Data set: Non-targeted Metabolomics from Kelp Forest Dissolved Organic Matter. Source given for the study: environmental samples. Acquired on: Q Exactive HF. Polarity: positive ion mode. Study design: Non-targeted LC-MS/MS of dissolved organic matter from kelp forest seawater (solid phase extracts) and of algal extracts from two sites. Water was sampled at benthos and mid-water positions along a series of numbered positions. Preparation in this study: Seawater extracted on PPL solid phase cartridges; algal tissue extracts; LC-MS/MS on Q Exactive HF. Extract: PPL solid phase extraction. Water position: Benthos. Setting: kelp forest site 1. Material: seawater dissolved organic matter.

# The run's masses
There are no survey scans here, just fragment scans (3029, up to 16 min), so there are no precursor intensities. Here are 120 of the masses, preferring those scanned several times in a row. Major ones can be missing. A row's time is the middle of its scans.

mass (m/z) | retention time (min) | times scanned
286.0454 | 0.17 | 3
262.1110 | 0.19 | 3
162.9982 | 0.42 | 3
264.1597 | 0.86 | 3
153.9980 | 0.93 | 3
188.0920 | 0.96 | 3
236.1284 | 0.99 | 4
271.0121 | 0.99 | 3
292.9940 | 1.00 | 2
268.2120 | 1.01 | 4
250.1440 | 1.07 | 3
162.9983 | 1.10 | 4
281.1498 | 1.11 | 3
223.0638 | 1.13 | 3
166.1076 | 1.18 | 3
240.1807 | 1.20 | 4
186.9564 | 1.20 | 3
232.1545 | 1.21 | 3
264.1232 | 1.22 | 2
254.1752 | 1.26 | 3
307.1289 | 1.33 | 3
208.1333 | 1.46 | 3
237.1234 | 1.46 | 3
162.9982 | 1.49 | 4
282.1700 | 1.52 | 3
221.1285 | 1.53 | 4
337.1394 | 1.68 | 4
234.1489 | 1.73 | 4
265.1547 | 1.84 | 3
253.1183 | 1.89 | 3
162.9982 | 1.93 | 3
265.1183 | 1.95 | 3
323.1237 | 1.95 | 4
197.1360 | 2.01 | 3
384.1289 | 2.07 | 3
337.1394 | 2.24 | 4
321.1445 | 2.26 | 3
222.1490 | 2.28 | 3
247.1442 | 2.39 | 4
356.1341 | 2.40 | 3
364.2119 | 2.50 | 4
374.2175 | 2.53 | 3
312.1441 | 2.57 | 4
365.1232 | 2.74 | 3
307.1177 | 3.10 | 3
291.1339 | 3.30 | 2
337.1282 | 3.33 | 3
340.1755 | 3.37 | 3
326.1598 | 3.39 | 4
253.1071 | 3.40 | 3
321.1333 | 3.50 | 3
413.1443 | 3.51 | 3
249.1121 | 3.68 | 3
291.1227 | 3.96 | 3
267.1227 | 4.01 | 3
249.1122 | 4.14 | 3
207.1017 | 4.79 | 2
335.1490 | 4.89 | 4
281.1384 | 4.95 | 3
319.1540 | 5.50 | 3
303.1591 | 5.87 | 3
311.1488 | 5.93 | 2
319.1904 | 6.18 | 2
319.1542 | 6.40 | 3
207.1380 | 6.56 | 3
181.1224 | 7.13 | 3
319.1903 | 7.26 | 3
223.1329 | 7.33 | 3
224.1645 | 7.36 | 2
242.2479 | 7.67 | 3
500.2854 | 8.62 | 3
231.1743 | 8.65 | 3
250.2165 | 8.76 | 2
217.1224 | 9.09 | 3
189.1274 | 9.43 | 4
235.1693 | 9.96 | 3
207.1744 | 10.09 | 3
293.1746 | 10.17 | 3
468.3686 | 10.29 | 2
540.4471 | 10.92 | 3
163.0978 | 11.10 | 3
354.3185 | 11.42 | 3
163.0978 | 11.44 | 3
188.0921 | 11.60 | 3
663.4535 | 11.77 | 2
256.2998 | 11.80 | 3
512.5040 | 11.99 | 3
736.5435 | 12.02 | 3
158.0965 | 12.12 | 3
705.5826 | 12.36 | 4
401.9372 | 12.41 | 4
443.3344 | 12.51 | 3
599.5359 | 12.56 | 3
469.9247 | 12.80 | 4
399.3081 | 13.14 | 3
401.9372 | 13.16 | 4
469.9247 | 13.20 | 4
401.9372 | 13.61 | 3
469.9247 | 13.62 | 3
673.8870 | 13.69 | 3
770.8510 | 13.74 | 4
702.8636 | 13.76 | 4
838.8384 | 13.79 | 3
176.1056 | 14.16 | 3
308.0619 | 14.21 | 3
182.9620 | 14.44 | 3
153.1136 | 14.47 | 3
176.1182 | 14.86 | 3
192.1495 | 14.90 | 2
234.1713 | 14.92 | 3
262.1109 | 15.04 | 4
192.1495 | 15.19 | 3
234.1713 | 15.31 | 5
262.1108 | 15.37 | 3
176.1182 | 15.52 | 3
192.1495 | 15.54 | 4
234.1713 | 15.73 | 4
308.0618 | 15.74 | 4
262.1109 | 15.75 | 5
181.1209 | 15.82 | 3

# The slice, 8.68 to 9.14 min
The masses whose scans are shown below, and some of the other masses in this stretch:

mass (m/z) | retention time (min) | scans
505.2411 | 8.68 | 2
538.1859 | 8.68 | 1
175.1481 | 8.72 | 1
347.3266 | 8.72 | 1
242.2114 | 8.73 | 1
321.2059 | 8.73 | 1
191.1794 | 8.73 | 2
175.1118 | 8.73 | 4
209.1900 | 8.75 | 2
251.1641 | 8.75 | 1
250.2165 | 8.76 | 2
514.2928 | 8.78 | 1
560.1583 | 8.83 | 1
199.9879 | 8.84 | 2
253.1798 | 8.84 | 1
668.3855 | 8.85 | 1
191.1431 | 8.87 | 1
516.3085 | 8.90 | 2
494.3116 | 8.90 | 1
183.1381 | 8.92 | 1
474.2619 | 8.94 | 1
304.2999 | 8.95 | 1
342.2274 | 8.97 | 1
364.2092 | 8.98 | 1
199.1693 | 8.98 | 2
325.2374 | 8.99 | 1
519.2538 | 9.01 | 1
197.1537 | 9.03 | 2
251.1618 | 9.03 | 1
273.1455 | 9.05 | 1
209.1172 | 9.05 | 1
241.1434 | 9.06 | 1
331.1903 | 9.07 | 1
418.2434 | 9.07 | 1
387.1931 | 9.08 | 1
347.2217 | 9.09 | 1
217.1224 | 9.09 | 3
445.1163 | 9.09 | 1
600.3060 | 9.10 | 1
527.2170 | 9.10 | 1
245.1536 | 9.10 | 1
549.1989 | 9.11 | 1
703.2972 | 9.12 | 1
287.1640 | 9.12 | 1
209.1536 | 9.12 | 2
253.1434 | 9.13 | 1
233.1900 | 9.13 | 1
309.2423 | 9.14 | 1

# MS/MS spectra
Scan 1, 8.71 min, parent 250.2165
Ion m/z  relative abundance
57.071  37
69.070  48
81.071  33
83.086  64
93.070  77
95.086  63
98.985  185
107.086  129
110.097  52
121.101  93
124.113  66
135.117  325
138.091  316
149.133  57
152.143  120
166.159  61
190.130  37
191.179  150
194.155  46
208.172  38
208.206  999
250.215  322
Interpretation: Ion formula C16H28NO+; adduct and structure open.
Peak assignments: 69.070 = C5H9+ | 83.086 = C6H11+ | 93.070 = C7H9+ | 95.086 = C7H11+ | 107.086 = C8H11+ | 110.097 = C7H12N+ | 121.101 = C9H13+ | 124.113 = C8H14N+ | 135.117 = C10H15+ | 138.091 = C8H12NO+ | 149.133 = C11H17+ | 152.143 = C10H18N+ | 166.159 = C11H20N+ | 191.179 = C14H23+ | 194.155 = C12H20NO+ | 208.206 = C14H26N+ | 250.215 = C16H28NO+ precursor

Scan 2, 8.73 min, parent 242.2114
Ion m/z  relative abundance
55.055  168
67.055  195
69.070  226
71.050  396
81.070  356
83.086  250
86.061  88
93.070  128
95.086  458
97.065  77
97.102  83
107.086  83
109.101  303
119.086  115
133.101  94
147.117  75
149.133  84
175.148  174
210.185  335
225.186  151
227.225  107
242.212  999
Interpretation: Ion formula C14H28NO2+; adduct and structure open.
Peak assignments: 55.055 = C4H7+ | 67.055 = C5H7+ | 69.070 = C5H9+ | 71.050 = C4H7O+ | 81.070 = C6H9+ | 83.086 = C6H11+ | 86.061 = C4H8NO+ | 93.070 = C7H9+ | 95.086 = C7H11+ | 97.065 = C6H9O+ | 97.102 = C7H13+ | 107.086 = C8H11+ | 109.101 = C8H13+ | 119.086 = C9H11+ | 133.101 = C10H13+ | 147.117 = C11H15+ | 149.133 = C11H17+ | 175.148 = C13H19+ | 210.185 = C13H24NO+ | 225.186 = C14H25O2+ | 242.212 = C14H28NO2+ precursor

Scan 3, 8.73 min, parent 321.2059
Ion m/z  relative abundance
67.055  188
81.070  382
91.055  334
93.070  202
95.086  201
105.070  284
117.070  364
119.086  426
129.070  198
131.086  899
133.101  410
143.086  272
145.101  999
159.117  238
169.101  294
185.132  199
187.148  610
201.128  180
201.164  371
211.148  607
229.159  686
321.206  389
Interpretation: C19H29O4+; most likely C19H28O4 as [M+H]+. No structure assigned.
Peak assignments: 67.055 = C5H7+ | 81.070 = C6H9+ | 91.055 = C7H7+ | 93.070 = C7H9+ | 95.086 = C7H11+ | 105.070 = C8H9+ | 117.070 = C9H9+ | 119.086 = C9H11+ | 129.070 = C10H9+ | 131.086 = C10H11+ | 133.101 = C10H13+ | 143.086 = C11H11+ | 145.101 = C11H13+ | 159.117 = C12H15+ | 169.101 = C13H13+ | 185.132 = C14H17+ | 187.148 = C14H19+ | 201.128 = C14H17O+ | 201.164 = C15H21+ | 211.148 = C16H19+ | 229.159 = C16H21O+ | 321.206 = C19H29O4+ precursor

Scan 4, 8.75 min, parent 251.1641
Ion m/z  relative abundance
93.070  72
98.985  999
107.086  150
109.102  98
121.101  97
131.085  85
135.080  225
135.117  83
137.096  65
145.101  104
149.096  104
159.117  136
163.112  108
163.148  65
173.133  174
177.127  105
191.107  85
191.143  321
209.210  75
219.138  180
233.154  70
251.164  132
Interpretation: C15H23O3+; most likely C15H22O3 as [M+H]+. No structure assigned.
Peak assignments: 93.070 = C7H9+ | 107.086 = C8H11+ | 109.102 = C8H13+ | 121.101 = C9H13+ | 131.085 = C10H11+ | 135.080 = C9H11O+ | 135.117 = C10H15+ | 137.096 = C9H13O+ | 145.101 = C11H13+ | 149.096 = C10H13O+ | 159.117 = C12H15+ | 163.112 = C11H15O+ | 163.148 = C12H19+ | 173.133 = C13H17+ | 177.127 = C12H17O+ | 191.107 = C12H15O2+ | 191.143 = C13H19O+ | 219.138 = C14H19O2+ | 233.154 = C15H21O2+ | 251.164 = C15H23O3+ precursor

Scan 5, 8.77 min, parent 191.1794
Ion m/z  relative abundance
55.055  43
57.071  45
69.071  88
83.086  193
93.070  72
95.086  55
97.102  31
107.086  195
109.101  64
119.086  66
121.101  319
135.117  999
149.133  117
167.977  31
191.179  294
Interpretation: Ion formula C14H23+; adduct and structure open.
Peak assignments: 55.055 = C4H7+ | 57.071 = C4H9+ | 69.071 = C5H9+ | 83.086 = C6H11+ | 93.070 = C7H9+ | 95.086 = C7H11+ | 107.086 = C8H11+ | 109.101 = C8H13+ | 119.086 = C9H11+ | 121.101 = C9H13+ | 135.117 = C10H15+ | 149.133 = C11H17+ | 191.179 = C14H23+ precursor

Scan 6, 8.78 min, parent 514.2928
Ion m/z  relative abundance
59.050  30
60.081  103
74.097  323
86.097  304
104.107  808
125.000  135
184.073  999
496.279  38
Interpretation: lysophosphatidylcholine; LPC 18:5; C26H44NO7P; [M+H]+.
Peak assignments: 60.081 = C3H10N+ | 74.097 = C4H12N+ | 86.097 = C5H12N+ | 104.107 = C5H14NO+ | 125.000 = C2H6O4P+ | 184.073 = C5H15NO4P+

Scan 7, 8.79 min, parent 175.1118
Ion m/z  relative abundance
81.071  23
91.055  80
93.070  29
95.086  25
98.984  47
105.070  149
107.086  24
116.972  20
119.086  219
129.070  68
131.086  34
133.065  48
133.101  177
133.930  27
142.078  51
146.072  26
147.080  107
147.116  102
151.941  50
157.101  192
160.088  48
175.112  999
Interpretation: Ion formula C12H15O+; adduct and structure open.
Peak assignments: 81.071 = C6H9+ | 91.055 = C7H7+ | 93.070 = C7H9+ | 95.086 = C7H11+ | 105.070 = C8H9+ | 107.086 = C8H11+ | 119.086 = C9H11+ | 129.070 = C10H9+ | 131.086 = C10H11+ | 133.065 = C9H9O+ | 133.101 = C10H13+ | 142.078 = C11H10+• | 146.072 = C10H10O+• | 147.080 = C10H11O+ | 147.116 = C11H15+ | 157.101 = C12H13+ | 160.088 = C11H12O+• | 175.112 = C12H15O+ precursor

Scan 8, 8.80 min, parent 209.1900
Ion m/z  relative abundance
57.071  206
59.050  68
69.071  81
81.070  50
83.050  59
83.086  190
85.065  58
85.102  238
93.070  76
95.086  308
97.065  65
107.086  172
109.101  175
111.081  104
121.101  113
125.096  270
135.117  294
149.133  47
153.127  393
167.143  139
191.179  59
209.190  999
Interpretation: Ion formula C14H25O+; adduct and structure open.
Peak assignments: 57.071 = C4H9+ | 59.050 = C3H7O+ | 69.071 = C5H9+ | 81.070 = C6H9+ | 83.050 = C5H7O+ | 83.086 = C6H11+ | 85.065 = C5H9O+ | 85.102 = C6H13+ | 93.070 = C7H9+ | 95.086 = C7H11+ | 97.065 = C6H9O+ | 107.086 = C8H11+ | 109.101 = C8H13+ | 111.081 = C7H11O+ | 121.101 = C9H13+ | 125.096 = C8H13O+ | 135.117 = C10H15+ | 149.133 = C11H17+ | 153.127 = C10H17O+ | 167.143 = C11H19O+ | 191.179 = C14H23+ | 209.190 = C14H25O+ precursor

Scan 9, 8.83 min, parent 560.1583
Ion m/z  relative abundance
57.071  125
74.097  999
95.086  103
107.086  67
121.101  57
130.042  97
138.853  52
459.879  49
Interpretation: Low-mass fragments fit 121.101 C9H13+, 107.086 C8H11+, 74.097 C4H12N+.

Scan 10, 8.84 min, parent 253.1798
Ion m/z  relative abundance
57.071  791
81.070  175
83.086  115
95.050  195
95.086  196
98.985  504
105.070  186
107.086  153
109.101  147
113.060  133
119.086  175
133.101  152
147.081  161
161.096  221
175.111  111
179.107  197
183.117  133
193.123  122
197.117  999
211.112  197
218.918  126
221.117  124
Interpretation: C15H25O3+; most likely C15H24O3 as [M+H]+. No structure assigned.
Peak assignments: 57.071 = C4H9+ | 81.070 = C6H9+ | 83.086 = C6H11+ | 95.050 = C6H7O+ | 95.086 = C7H11+ | 105.070 = C8H9+ | 107.086 = C8H11+ | 109.101 = C8H13+ | 113.060 = C6H9O2+ | 119.086 = C9H11+ | 133.101 = C10H13+ | 175.111 = C12H15O+ | 179.107 = C11H15O2+ | 183.117 = C14H15+ | 193.123 = C12H17O2+ | 197.117 = C11H17O3+

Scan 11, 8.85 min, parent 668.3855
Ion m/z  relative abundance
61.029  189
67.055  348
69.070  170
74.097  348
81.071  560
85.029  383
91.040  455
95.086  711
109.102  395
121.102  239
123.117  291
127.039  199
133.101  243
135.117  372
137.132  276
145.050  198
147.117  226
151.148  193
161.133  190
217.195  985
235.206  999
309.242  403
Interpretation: Ion formula C31H58NO14+; adduct and structure open.
Peak assignments: 61.029 = C2H5O2+ | 67.055 = C5H7+ | 69.070 = C5H9+ | 81.071 = C6H9+ | 85.029 = C4H5O2+ | 91.040 = C3H7O3+ | 95.086 = C7H11+ | 109.102 = C8H13+ | 121.102 = C9H13+ | 123.117 = C9H15+ | 127.039 = C6H7O3+ | 133.101 = C10H13+ | 135.117 = C10H15+ | 137.132 = C10H17+ | 145.050 = C6H9O4+ | 147.117 = C11H15+ | 151.148 = C11H19+ | 161.133 = C12H17+ | 217.195 = C16H25+ | 235.206 = C16H27O+ | 309.242 = C19H33O3+

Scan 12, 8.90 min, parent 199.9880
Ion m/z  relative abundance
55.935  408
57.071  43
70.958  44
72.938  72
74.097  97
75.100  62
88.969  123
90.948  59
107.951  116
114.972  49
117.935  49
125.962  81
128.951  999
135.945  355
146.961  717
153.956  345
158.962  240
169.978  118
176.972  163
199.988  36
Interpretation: Likely inorganic or metal-containing ion.

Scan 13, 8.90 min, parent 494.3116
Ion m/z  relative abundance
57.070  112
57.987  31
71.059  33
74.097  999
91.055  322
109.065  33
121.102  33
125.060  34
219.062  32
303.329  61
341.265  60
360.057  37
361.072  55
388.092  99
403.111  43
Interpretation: Low-mass fragments fit 91.055 C7H7+, 74.097 C4H12N+. Often a marker: 91.055 (benzyl or tropylium); isomers are possible. Candidate ion formulas, none certain: C27H44NO7+, score 0.47.

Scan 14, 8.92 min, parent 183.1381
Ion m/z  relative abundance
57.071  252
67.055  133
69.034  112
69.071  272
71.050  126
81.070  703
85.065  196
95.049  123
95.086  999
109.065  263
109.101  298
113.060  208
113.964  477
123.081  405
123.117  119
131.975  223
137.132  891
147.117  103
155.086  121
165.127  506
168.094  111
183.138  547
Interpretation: C11H19O2+; most likely C11H18O2 as [M+H]+. No structure assigned.
Peak assignments: 57.071 = C4H9+ | 67.055 = C5H7+ | 69.034 = C4H5O+ | 69.071 = C5H9+ | 71.050 = C4H7O+ | 81.070 = C6H9+ | 85.065 = C5H9O+ | 95.049 = C6H7O+ | 95.086 = C7H11+ | 109.065 = C7H9O+ | 109.101 = C8H13+ | 113.060 = C6H9O2+ | 123.081 = C8H11O+ | 123.117 = C9H15+ | 137.132 = C10H17+ | 147.117 = C11H15+ | 165.127 = C11H17O+ | 183.138 = C11H19O2+ precursor

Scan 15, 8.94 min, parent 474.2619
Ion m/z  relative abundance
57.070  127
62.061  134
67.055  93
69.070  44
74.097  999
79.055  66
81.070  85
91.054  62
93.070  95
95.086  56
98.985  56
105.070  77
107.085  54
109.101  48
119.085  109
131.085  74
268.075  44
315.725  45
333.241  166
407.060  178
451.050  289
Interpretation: Likely the lipid LPE 18:4 (C23H40NO7P, [M+H]+). A better scan would help confirm this.
Peak assignments: 57.070 = C4H9+ | 62.061 = C2H8NO+ | 67.055 = C5H7+ | 69.070 = C5H9+ | 74.097 = C4H12N+ | 79.055 = C6H7+ | 81.070 = C6H9+ | 91.054 = C7H7+ | 93.070 = C7H9+ | 95.086 = C7H11+ | 98.985 = H4O4P+ | 105.070 = C8H9+ | 107.085 = C8H11+ | 109.101 = C8H13+ | 119.085 = C9H11+ | 131.085 = C10H11+

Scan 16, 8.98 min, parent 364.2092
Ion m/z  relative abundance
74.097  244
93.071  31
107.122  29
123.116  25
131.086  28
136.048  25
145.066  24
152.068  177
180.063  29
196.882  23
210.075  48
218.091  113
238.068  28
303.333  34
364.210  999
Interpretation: C18H31NNaO5+; most likely C18H31NO5 as [M+Na]+. No structure assigned. Class: Carboxylic acids and derivatives. Another ion of the same compound would help confirm this.
Peak assignments: 74.097 = C4H12N+ | 93.071 = C7H9+ | 123.116 = C9H15+ | 131.086 = C10H11+ | 145.066 = C10H9O+ | 152.068 = C6H11NNaO2+ | 180.063 = C7H11NNaO3+ | 210.075 = C8H13NNaO4+ | 218.091 = C11H15NaO3+• | 238.068 = C9H13NNaO5+ | 364.210 = C18H31NNaO5+ precursor

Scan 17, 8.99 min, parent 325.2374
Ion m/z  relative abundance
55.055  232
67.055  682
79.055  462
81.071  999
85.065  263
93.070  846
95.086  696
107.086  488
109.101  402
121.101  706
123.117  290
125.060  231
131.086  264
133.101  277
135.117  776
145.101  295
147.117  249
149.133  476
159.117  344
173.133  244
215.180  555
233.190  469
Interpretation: Likely the lipid MG 16:3 (C19H32O4, [M+H]+).
Peak assignments: 55.055 = C4H7+ | 67.055 = C5H7+ | 79.055 = C6H7+ | 81.071 = C6H9+ | 85.065 = C5H9O+ | 93.070 = C7H9+ | 95.086 = C7H11+ | 107.086 = C8H11+ | 109.101 = C8H13+ | 121.101 = C9H13+ | 123.117 = C9H15+ | 125.060 = C7H9O2+ | 131.086 = C10H11+ | 133.101 = C10H13+ | 135.117 = C10H15+ | 145.101 = C11H13+ | 147.117 = C11H15+ | 149.133 = C11H17+ | 159.117 = C12H15+ | 173.133 = C13H17+ | 215.180 = C16H23+ | 233.190 = C16H25O+

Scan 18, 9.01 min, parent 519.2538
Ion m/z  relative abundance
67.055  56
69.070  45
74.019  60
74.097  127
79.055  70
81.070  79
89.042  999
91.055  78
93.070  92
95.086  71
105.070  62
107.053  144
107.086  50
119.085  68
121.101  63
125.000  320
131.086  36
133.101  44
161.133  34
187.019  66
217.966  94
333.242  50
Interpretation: Best ion formula, uncertain: C25H44O7PS+.
Peak assignments: 67.055 = C5H7+ | 69.070 = C5H9+ | 79.055 = C6H7+ | 81.070 = C6H9+ | 89.042 = C4H9S+ | 91.055 = C7H7+ | 93.070 = C7H9+ | 95.086 = C7H11+ | 105.070 = C8H9+ | 107.053 = C4H11OS+ | 107.086 = C8H11+ | 119.085 = C9H11+ | 121.101 = C9H13+ | 125.000 = C2H6O4P+ | 133.101 = C10H13+

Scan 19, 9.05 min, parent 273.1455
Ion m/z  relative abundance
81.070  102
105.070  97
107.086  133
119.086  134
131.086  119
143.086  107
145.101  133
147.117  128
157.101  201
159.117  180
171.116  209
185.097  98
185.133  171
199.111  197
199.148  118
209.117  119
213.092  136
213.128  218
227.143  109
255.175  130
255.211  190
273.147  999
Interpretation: C15H22NaO3+; most likely C15H22O3 as [M+Na]+. No structure assigned.
Peak assignments: 81.070 = C6H9+ | 105.070 = C8H9+ | 107.086 = C8H11+ | 119.086 = C9H11+ | 131.086 = C10H11+ | 143.086 = C11H11+ | 145.101 = C11H13+ | 147.117 = C11H15+ | 157.101 = C12H13+ | 159.117 = C12H15+ | 171.116 = C13H15+ | 185.097 = C13H13O+ | 185.133 = C14H17+ | 199.148 = C15H19+ | 209.117 = C12H17O3+ | 213.128 = C15H17O+ | 273.147 = C15H22NaO3+ precursor

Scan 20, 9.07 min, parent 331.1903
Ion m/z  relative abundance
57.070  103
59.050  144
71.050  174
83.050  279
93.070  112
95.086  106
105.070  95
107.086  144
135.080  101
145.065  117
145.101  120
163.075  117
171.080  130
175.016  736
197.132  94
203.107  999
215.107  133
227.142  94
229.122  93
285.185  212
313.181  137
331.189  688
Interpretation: Precursor loses H2O to 313.181, CH2O2 to 285.185. Low-mass fragments fit 107.086 C8H11+, 105.070 C8H9+, 95.086 C7H11+, 93.070 C7H9+, 83.050 C5H7O+, 71.050 C4H7O+, 59.050 C3H7O+, 57.070 C4H9+.

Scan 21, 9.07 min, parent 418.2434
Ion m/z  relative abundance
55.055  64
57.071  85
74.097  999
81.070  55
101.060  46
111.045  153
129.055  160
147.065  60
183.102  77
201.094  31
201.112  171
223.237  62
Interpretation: Best ion formula, uncertain: C20H36NO8+.
Peak assignments: 55.055 = C4H7+ | 57.071 = C4H9+ | 81.070 = C6H9+ | 101.060 = C5H9O2+ | 111.045 = C6H7O2+ | 129.055 = C6H9O3+ | 147.065 = C6H11O4+ | 183.102 = C10H15O3+ | 201.112 = C10H17O4+

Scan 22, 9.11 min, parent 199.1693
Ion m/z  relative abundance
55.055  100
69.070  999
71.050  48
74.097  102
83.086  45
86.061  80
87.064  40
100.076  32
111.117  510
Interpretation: C12H23O2+; most likely C12H22O2 as [M+H]+. No structure assigned.
Peak assignments: 55.055 = C4H7+ | 69.070 = C5H9+ | 71.050 = C4H7O+ | 83.086 = C6H11+ | 111.117 = C8H15+

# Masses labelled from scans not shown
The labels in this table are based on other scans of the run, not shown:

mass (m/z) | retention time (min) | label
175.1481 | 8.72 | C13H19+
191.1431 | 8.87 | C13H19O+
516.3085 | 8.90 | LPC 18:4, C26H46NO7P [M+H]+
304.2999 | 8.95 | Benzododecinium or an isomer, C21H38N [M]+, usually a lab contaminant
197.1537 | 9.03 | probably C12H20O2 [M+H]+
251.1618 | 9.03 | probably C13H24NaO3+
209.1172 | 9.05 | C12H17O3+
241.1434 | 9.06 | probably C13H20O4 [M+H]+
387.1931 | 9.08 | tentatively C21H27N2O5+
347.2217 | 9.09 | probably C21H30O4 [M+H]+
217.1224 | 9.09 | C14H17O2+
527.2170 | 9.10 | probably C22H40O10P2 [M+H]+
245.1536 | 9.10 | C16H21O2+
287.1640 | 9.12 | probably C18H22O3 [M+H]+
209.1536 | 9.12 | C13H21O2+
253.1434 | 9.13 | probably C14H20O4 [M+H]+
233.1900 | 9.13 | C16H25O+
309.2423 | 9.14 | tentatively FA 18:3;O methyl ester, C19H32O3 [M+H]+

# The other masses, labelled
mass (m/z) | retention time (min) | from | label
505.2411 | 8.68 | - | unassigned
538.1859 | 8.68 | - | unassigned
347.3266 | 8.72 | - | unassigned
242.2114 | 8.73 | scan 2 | C14H28NO2+
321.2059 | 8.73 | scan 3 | probably C19H28O4 [M+H]+
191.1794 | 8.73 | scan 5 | C14H23+
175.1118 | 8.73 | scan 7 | C12H15O+
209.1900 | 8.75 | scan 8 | C14H25O+
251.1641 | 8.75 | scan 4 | probably C15H22O3 [M+H]+
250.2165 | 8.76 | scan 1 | C16H28NO+
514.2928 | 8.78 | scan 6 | LPC 18:5, C26H44NO7P [M+H]+
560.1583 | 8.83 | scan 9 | unassigned
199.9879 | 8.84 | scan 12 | probably an inorganic or metal-containing ion
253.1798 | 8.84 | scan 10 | probably C15H24O3 [M+H]+
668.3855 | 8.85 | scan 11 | C31H58NO14+
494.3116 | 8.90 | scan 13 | unassigned
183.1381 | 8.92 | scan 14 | probably C11H18O2 [M+H]+
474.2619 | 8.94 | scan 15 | likely LPE 18:4, C23H40NO7P [M+H]+
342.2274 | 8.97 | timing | probably [M+H]+ of the molecule that gives 364.2092 (C18H31NO5)
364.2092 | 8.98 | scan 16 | probably C18H31NO5 [M+Na]+
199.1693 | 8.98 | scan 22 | probably C12H22O2 [M+H]+
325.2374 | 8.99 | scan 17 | likely MG 16:3, C19H32O4 [M+H]+
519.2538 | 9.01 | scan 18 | tentatively C25H44O7PS+
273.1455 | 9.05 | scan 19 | probably C15H22O3 [M+Na]+
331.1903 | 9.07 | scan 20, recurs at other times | unassigned (perhaps background, or a peak's tail)
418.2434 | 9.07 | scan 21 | tentatively C20H36NO8+
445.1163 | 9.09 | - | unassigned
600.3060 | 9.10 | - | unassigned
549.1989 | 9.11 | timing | probably [M+Na]+ of the molecule that gives 527.2170 (C22H40O10P2)
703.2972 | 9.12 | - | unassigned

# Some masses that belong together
- At 8.98 min, 2 masses probably come from one molecule, C18H31NO5: 364.2092 [M+Na]+ and 342.2274 [M+H]+.
- At 9.10 min, 2 masses probably come from one molecule, C22H40O10P2: 527.2170 [M+H]+ and 549.1989 [M+Na]+.